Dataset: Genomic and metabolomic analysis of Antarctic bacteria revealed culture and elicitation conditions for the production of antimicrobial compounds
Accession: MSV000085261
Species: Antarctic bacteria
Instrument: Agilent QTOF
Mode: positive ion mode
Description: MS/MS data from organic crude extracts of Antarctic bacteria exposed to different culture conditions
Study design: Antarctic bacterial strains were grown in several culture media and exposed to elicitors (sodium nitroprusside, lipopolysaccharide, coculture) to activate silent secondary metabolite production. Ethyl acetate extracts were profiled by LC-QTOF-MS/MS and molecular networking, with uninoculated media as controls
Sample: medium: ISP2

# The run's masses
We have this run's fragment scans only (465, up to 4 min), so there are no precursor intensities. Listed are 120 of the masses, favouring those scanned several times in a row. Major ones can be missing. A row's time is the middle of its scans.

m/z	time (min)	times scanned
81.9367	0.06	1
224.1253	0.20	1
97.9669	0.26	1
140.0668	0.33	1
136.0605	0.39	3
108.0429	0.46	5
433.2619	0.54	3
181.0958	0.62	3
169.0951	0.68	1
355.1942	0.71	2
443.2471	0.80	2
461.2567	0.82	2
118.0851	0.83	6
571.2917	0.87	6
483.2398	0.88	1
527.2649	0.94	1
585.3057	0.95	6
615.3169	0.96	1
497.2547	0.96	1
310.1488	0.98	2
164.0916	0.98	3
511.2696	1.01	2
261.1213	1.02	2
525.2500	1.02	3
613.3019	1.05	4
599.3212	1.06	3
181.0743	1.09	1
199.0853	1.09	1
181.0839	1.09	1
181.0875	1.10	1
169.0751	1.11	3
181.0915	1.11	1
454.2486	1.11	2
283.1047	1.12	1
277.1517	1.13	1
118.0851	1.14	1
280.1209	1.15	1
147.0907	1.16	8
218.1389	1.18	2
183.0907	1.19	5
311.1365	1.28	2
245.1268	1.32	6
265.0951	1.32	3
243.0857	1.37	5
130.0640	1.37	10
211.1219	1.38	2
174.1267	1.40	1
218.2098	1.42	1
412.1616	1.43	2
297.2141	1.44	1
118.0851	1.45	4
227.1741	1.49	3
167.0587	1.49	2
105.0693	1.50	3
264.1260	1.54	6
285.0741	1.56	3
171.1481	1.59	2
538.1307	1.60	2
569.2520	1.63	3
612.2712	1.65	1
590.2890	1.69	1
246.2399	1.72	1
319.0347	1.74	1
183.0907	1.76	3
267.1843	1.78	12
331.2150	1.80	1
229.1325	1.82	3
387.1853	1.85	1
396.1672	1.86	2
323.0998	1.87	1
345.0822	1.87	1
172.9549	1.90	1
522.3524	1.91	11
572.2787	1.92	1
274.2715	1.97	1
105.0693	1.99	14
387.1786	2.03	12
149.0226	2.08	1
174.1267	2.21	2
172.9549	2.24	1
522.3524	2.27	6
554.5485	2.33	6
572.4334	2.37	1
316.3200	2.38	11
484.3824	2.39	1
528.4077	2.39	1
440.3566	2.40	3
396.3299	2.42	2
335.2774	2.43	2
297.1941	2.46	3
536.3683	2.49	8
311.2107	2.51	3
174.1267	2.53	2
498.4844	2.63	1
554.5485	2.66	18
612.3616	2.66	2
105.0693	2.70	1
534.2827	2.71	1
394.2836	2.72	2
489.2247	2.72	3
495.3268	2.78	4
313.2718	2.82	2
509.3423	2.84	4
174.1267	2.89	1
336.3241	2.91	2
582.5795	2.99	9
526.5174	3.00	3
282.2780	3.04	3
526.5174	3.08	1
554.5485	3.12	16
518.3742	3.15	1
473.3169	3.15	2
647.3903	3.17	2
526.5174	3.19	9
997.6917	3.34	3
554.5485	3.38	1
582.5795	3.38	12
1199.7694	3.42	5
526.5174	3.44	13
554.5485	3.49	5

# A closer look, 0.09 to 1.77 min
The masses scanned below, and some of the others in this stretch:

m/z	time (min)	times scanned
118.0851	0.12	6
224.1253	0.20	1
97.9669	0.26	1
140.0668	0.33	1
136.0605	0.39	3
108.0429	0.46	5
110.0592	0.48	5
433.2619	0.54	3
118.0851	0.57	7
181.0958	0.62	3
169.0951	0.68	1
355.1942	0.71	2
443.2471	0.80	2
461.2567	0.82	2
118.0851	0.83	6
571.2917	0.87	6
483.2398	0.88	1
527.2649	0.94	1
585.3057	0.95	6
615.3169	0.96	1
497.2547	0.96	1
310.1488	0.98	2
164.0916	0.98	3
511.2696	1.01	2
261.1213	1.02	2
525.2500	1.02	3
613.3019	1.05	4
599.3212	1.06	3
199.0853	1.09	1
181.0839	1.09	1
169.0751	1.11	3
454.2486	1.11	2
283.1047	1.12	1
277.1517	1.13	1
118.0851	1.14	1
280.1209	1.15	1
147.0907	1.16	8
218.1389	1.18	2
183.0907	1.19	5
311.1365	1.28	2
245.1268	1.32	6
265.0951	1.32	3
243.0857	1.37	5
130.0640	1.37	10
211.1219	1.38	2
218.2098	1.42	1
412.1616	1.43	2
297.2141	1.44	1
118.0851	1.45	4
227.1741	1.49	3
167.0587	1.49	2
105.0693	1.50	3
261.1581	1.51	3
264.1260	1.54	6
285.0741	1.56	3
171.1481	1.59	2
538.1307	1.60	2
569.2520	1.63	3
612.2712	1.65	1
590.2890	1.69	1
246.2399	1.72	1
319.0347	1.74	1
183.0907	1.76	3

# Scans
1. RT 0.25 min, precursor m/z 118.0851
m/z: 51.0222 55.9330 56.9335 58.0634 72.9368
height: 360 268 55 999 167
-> Best ion formula, uncertain: C5H12NO2+. Confidence 0.86.
Fragment ions:
- 51.0222 C4H3+
- 58.0634 C3H8N+ (C2H4O2 lost)

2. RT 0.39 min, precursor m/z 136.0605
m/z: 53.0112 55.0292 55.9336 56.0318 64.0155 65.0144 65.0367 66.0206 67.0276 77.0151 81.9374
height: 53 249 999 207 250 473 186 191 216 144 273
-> Composition C5H6N5+; not identified further. This scan alone may not settle the call. Much of the strong signal is not assigned to this ion.

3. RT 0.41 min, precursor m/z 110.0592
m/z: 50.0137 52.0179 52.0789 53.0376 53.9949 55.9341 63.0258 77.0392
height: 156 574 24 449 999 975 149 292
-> Best ion formula, uncertain: C6H8NO+. Much of the strong signal is not assigned to this ion.

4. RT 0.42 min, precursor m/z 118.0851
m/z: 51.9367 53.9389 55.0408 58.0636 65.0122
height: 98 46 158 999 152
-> Best ion formula, uncertain: C5H12NO2+. Confidence 0.88.
Fragment ions:
- 58.0636 C3H8N+ (C2H4O2 lost)

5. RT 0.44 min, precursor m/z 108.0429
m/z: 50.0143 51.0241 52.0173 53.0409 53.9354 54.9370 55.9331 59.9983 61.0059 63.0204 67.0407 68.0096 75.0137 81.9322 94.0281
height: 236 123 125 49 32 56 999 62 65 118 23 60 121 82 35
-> Composition C6H6NO+; not identified further. This scan alone may not settle the call. Much of the strong signal is not assigned to this ion.

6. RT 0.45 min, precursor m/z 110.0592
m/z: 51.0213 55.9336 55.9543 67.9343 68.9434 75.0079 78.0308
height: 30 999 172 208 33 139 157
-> Best ion formula, uncertain: C6H8NO+. Much of the strong signal is not assigned to this ion.

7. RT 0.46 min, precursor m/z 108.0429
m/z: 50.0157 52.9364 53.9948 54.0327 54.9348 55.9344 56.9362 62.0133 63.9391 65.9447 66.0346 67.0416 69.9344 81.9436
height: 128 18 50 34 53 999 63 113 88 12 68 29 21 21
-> Best ion formula, uncertain: C6H6NO+. This scan alone may not settle the call. Much of the strong signal is not assigned to this ion.

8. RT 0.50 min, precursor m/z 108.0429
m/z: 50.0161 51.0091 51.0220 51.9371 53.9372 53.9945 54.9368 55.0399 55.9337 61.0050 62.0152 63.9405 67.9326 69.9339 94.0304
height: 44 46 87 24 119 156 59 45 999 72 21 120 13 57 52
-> Best ion formula, uncertain: C6H6NO+. This scan alone may not settle the call. Much of the strong signal is not assigned to this ion.

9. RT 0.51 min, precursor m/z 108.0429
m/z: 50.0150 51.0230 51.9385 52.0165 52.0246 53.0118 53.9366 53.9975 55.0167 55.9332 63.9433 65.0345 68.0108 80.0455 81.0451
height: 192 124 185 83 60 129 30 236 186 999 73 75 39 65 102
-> Best ion formula, uncertain: C6H6NO+. This scan alone may not settle the call. Much of the strong signal is not assigned to this ion.

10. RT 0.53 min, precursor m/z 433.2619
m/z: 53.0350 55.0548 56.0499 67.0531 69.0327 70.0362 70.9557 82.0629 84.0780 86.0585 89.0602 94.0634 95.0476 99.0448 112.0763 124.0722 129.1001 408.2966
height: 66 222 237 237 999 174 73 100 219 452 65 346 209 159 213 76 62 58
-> Fragments with one fitting formula: 89.0602 C4H9O2+, 86.0585 C4H8NO+, 56.0499 C3H6N+, 55.0548 C4H7+. No confident formula. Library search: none.

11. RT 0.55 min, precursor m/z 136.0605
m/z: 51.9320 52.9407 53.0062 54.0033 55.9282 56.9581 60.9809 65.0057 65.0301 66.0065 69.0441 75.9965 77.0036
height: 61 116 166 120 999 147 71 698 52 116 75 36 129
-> Composition C5H6N5+; not identified further. Much of the strong signal is not assigned to this ion.

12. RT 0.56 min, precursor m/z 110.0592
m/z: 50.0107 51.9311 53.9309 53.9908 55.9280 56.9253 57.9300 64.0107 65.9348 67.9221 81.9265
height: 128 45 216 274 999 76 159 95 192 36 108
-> Composition C6H8NO+; not identified further. This scan alone may not settle the call. Much of the strong signal is not assigned to this ion.

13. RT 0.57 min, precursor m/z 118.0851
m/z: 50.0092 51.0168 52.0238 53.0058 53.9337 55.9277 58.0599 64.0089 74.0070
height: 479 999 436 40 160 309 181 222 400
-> Best ion formula, uncertain: C5H12NO2+. This scan alone may not settle the call. Much of the strong signal is not assigned to this ion.

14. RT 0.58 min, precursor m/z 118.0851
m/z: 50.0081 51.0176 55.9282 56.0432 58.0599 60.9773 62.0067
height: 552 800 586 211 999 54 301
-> Composition C5H12NO2+; not identified further. This scan alone may not settle the call. Much of the strong signal is not assigned to this ion.

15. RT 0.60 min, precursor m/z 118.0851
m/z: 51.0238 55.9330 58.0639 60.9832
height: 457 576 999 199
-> Best ion formula, uncertain: C5H12NO2+. Confidence 0.86.
Fragment ions:
- 51.0238 C4H3+
- 58.0639 C3H8N+ (C2H4O2 lost)

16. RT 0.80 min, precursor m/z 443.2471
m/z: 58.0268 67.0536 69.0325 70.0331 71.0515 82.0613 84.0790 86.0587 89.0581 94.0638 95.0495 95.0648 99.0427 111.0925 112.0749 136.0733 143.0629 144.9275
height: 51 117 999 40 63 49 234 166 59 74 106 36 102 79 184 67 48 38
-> Fragments with one fitting formula: 111.0925 C6H11N2+, 89.0581 C4H9O2+, 86.0587 C4H8NO+, 84.0790 C5H10N+. Possible markers: 84.0790 (lysine or pipecolate immonium). No confident formula. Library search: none.

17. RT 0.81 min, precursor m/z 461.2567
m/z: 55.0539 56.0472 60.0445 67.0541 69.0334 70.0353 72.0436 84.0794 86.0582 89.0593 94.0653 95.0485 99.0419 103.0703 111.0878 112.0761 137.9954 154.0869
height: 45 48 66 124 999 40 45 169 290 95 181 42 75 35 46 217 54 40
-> Fragments with one fitting formula: 94.0653 C6H8N+, 89.0593 C4H9O2+, 86.0582 C4H8NO+, 84.0794 C5H10N+, 67.0541 C5H7+, 60.0445 C2H6NO+. Possible markers: 84.0794 (lysine or pipecolate immonium). No confident formula. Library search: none.

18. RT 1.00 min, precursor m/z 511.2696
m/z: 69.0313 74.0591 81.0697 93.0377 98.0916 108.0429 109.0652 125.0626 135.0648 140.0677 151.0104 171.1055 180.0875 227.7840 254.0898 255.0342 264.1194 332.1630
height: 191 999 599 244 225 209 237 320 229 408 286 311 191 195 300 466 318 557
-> Fragments with one fitting formula: 81.0697 C6H9+, 74.0591 C3H8NO+. No confident formula. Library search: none.

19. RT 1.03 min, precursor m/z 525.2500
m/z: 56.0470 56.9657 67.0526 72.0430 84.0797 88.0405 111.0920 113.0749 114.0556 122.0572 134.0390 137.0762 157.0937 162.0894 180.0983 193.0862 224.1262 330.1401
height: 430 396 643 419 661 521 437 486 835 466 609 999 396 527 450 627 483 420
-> Fragments with one fitting formula: 114.0556 C5H8NO2+, 111.0920 C6H11N2+, 88.0405 C3H6NO2+, 84.0797 C5H10N+, 72.0430 C3H6NO+. Possible markers: 84.0797 (lysine or pipecolate immonium). No confident formula. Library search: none.

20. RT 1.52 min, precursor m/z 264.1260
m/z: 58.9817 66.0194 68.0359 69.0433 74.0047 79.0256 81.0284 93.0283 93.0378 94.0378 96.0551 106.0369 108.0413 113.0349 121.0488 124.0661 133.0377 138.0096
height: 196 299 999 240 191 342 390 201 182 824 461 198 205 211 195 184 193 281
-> Fragments with one fitting formula: 69.0433 C3H5N2+. No confident formula. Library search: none.

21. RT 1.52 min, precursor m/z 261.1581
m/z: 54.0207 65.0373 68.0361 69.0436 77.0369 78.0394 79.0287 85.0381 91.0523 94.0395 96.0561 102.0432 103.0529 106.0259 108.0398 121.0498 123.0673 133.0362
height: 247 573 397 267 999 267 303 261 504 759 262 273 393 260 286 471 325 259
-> Likely formula C15H20N2O2 ([M+H]+, ion C15H21N2O2+). This scan alone may not settle the call. Confidence 0.75.
Fragment ions:
- 65.0373 C5H5+ (C10H16N2O2 lost)
- 69.0436 C3H5N2+ (C12H16O2 lost)
- 77.0369 C6H5+ (C9H16N2O2 lost)
- 79.0287 C4H3N2+ (C11H18O2 lost)
- 85.0381 C3H5N2O+ (C12H16O lost)
- 91.0523 C7H7+ (C8H14N2O2 lost)
- 103.0529 C8H7+ (C7H14N2O2 lost)

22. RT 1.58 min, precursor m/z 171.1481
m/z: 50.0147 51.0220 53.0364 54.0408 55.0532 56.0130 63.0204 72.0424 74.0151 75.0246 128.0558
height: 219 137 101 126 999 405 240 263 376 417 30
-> Likely formula C9H18N2O ([M+H]+, ion C9H19N2O+). This scan alone may not settle the call. Confidence 0.87.
Fragment ions:
- 51.0220 C4H3+
- 55.0532 C4H7+ (C5H12N2O lost)
- 56.0130 C2H2NO+ (C7H17N lost)
Candidates for C9H18N2O [M+H]+, with the chance of each:
- O=NN1CCCCCCCCC1 (in silico) (6%)
- 1-Cyclohexyl-3-ethylurea, CCNC(=O)NC1CCCCC1 (4%)
- 3-Cyclohexyl-1,1-dimethylurea, CN(C)C(=O)NC1CCCCC1 (4%)
- something else (86%)

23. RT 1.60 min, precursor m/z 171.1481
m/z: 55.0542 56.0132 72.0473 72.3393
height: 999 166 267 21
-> Likely formula C9H18N2O ([M+H]+, ion C9H19N2O+). Confidence 0.91.
Fragment ions:
- 55.0542 C4H7+ (C5H12N2O lost)
- 56.0132 C2H2NO+ (C7H17N lost)
Candidates for C9H18N2O [M+H]+, with the chance of each:
- 3-Cyclohexyl-1,1-dimethylurea, CN(C)C(=O)NC1CCCCC1 (25%)
- 1,1-dimethyl-3-[(1-methylcyclobutyl)methyl]urea, CN(C)C(=O)NCC1(C)CCC1 (3%)
- something else (72%)

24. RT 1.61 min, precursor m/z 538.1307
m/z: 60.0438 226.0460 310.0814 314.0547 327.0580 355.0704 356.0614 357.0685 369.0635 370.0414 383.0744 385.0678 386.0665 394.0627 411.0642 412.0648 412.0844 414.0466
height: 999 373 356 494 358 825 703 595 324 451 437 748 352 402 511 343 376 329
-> Fragments with one fitting formula: 60.0438 C2H6NO+. No confident formula. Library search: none.

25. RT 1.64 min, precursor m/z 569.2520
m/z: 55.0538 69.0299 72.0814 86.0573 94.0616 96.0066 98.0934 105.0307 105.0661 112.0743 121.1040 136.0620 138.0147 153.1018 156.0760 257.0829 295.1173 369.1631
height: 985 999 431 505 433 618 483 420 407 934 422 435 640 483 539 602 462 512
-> Fragments with one fitting formula: 72.0814 C4H10N+, 55.0538 C4H7+. No confident formula. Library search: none.

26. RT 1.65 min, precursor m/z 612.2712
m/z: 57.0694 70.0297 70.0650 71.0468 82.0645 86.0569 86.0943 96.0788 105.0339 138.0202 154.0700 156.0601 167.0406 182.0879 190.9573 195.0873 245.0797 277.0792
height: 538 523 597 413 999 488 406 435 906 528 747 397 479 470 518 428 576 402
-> Fragments with one fitting formula: 70.0650 C4H8N+, 70.0297 C3H4NO+, 57.0694 C4H9+. Possible markers: 70.0650 (proline immonium). No confident formula. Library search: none.

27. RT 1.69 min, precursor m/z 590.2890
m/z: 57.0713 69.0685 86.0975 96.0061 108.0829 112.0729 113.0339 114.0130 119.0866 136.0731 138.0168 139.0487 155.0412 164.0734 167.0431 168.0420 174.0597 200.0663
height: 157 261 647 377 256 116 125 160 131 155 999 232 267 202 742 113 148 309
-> Fragments with one fitting formula: 86.0975 C5H12N+, 69.0685 C5H9+, 57.0713 C4H9+. Possible markers: 86.0975 (leucine or isoleucine immonium). No confident formula. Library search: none.

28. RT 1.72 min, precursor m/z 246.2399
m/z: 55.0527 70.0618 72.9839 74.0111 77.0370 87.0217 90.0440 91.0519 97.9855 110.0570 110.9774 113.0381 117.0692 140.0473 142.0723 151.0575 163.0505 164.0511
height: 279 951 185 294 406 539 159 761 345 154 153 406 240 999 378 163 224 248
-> Best ion formula, uncertain: C14H32NO2+. This scan alone may not settle the call. Much of the strong signal is not assigned to this ion.

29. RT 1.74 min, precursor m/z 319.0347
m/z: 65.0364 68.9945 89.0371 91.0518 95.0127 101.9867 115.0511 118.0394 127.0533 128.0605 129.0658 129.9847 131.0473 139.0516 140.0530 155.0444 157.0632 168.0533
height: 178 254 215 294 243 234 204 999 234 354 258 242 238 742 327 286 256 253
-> Fragments with one fitting formula: 95.0127 C5H3O2+. No confident formula. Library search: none.

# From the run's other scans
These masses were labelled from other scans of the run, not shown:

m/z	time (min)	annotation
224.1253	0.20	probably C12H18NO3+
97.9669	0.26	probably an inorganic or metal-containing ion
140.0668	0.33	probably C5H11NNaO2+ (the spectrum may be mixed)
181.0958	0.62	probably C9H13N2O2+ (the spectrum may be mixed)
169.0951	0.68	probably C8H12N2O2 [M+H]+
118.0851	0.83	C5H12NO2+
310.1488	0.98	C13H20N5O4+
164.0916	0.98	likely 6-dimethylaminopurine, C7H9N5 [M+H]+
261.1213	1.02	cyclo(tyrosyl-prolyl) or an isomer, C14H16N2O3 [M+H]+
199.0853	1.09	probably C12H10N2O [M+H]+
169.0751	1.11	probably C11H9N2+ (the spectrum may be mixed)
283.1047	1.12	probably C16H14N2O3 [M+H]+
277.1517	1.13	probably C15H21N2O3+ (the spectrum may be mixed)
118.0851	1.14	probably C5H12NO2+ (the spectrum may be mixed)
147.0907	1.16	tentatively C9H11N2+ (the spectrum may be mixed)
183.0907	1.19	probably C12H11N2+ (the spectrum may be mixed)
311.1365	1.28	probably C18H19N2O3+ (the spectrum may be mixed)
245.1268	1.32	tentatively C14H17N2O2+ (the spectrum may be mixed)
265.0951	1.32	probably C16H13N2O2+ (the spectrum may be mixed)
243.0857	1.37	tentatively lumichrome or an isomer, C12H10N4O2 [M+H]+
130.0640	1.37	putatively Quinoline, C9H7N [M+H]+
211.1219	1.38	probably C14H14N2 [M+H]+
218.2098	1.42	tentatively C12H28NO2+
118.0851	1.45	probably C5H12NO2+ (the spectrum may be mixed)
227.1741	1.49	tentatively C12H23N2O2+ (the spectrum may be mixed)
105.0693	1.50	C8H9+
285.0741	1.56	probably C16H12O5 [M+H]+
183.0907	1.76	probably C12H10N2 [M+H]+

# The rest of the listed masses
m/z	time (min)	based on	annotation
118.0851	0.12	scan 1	tentatively C5H12NO2+
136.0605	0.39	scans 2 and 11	probably C5H6N5+ (the spectrum may be mixed)
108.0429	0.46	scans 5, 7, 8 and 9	probably C6H6NO+ (the spectrum may be mixed)
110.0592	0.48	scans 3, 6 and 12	tentatively C6H8NO+ (the spectrum may be mixed)
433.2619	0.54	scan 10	unknown
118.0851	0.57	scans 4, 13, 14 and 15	tentatively C5H12NO2+
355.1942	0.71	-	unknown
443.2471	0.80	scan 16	unknown
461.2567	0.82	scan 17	unknown
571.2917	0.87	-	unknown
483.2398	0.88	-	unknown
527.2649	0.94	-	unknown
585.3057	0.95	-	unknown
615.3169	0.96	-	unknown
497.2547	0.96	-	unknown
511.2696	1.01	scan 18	unknown
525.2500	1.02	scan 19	unknown
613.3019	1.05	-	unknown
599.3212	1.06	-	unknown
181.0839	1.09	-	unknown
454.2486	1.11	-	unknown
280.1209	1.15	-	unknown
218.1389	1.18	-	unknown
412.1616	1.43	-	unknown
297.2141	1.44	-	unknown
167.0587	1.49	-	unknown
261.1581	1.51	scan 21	probably C15H20N2O2 [M+H]+
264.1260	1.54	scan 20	unknown
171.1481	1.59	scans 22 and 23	probably C9H18N2O [M+H]+
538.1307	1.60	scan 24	unknown
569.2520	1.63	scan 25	unknown
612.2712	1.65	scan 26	unknown
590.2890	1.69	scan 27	unknown
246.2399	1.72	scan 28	tentatively C14H32NO2+ (the spectrum may be mixed)
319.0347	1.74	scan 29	unknown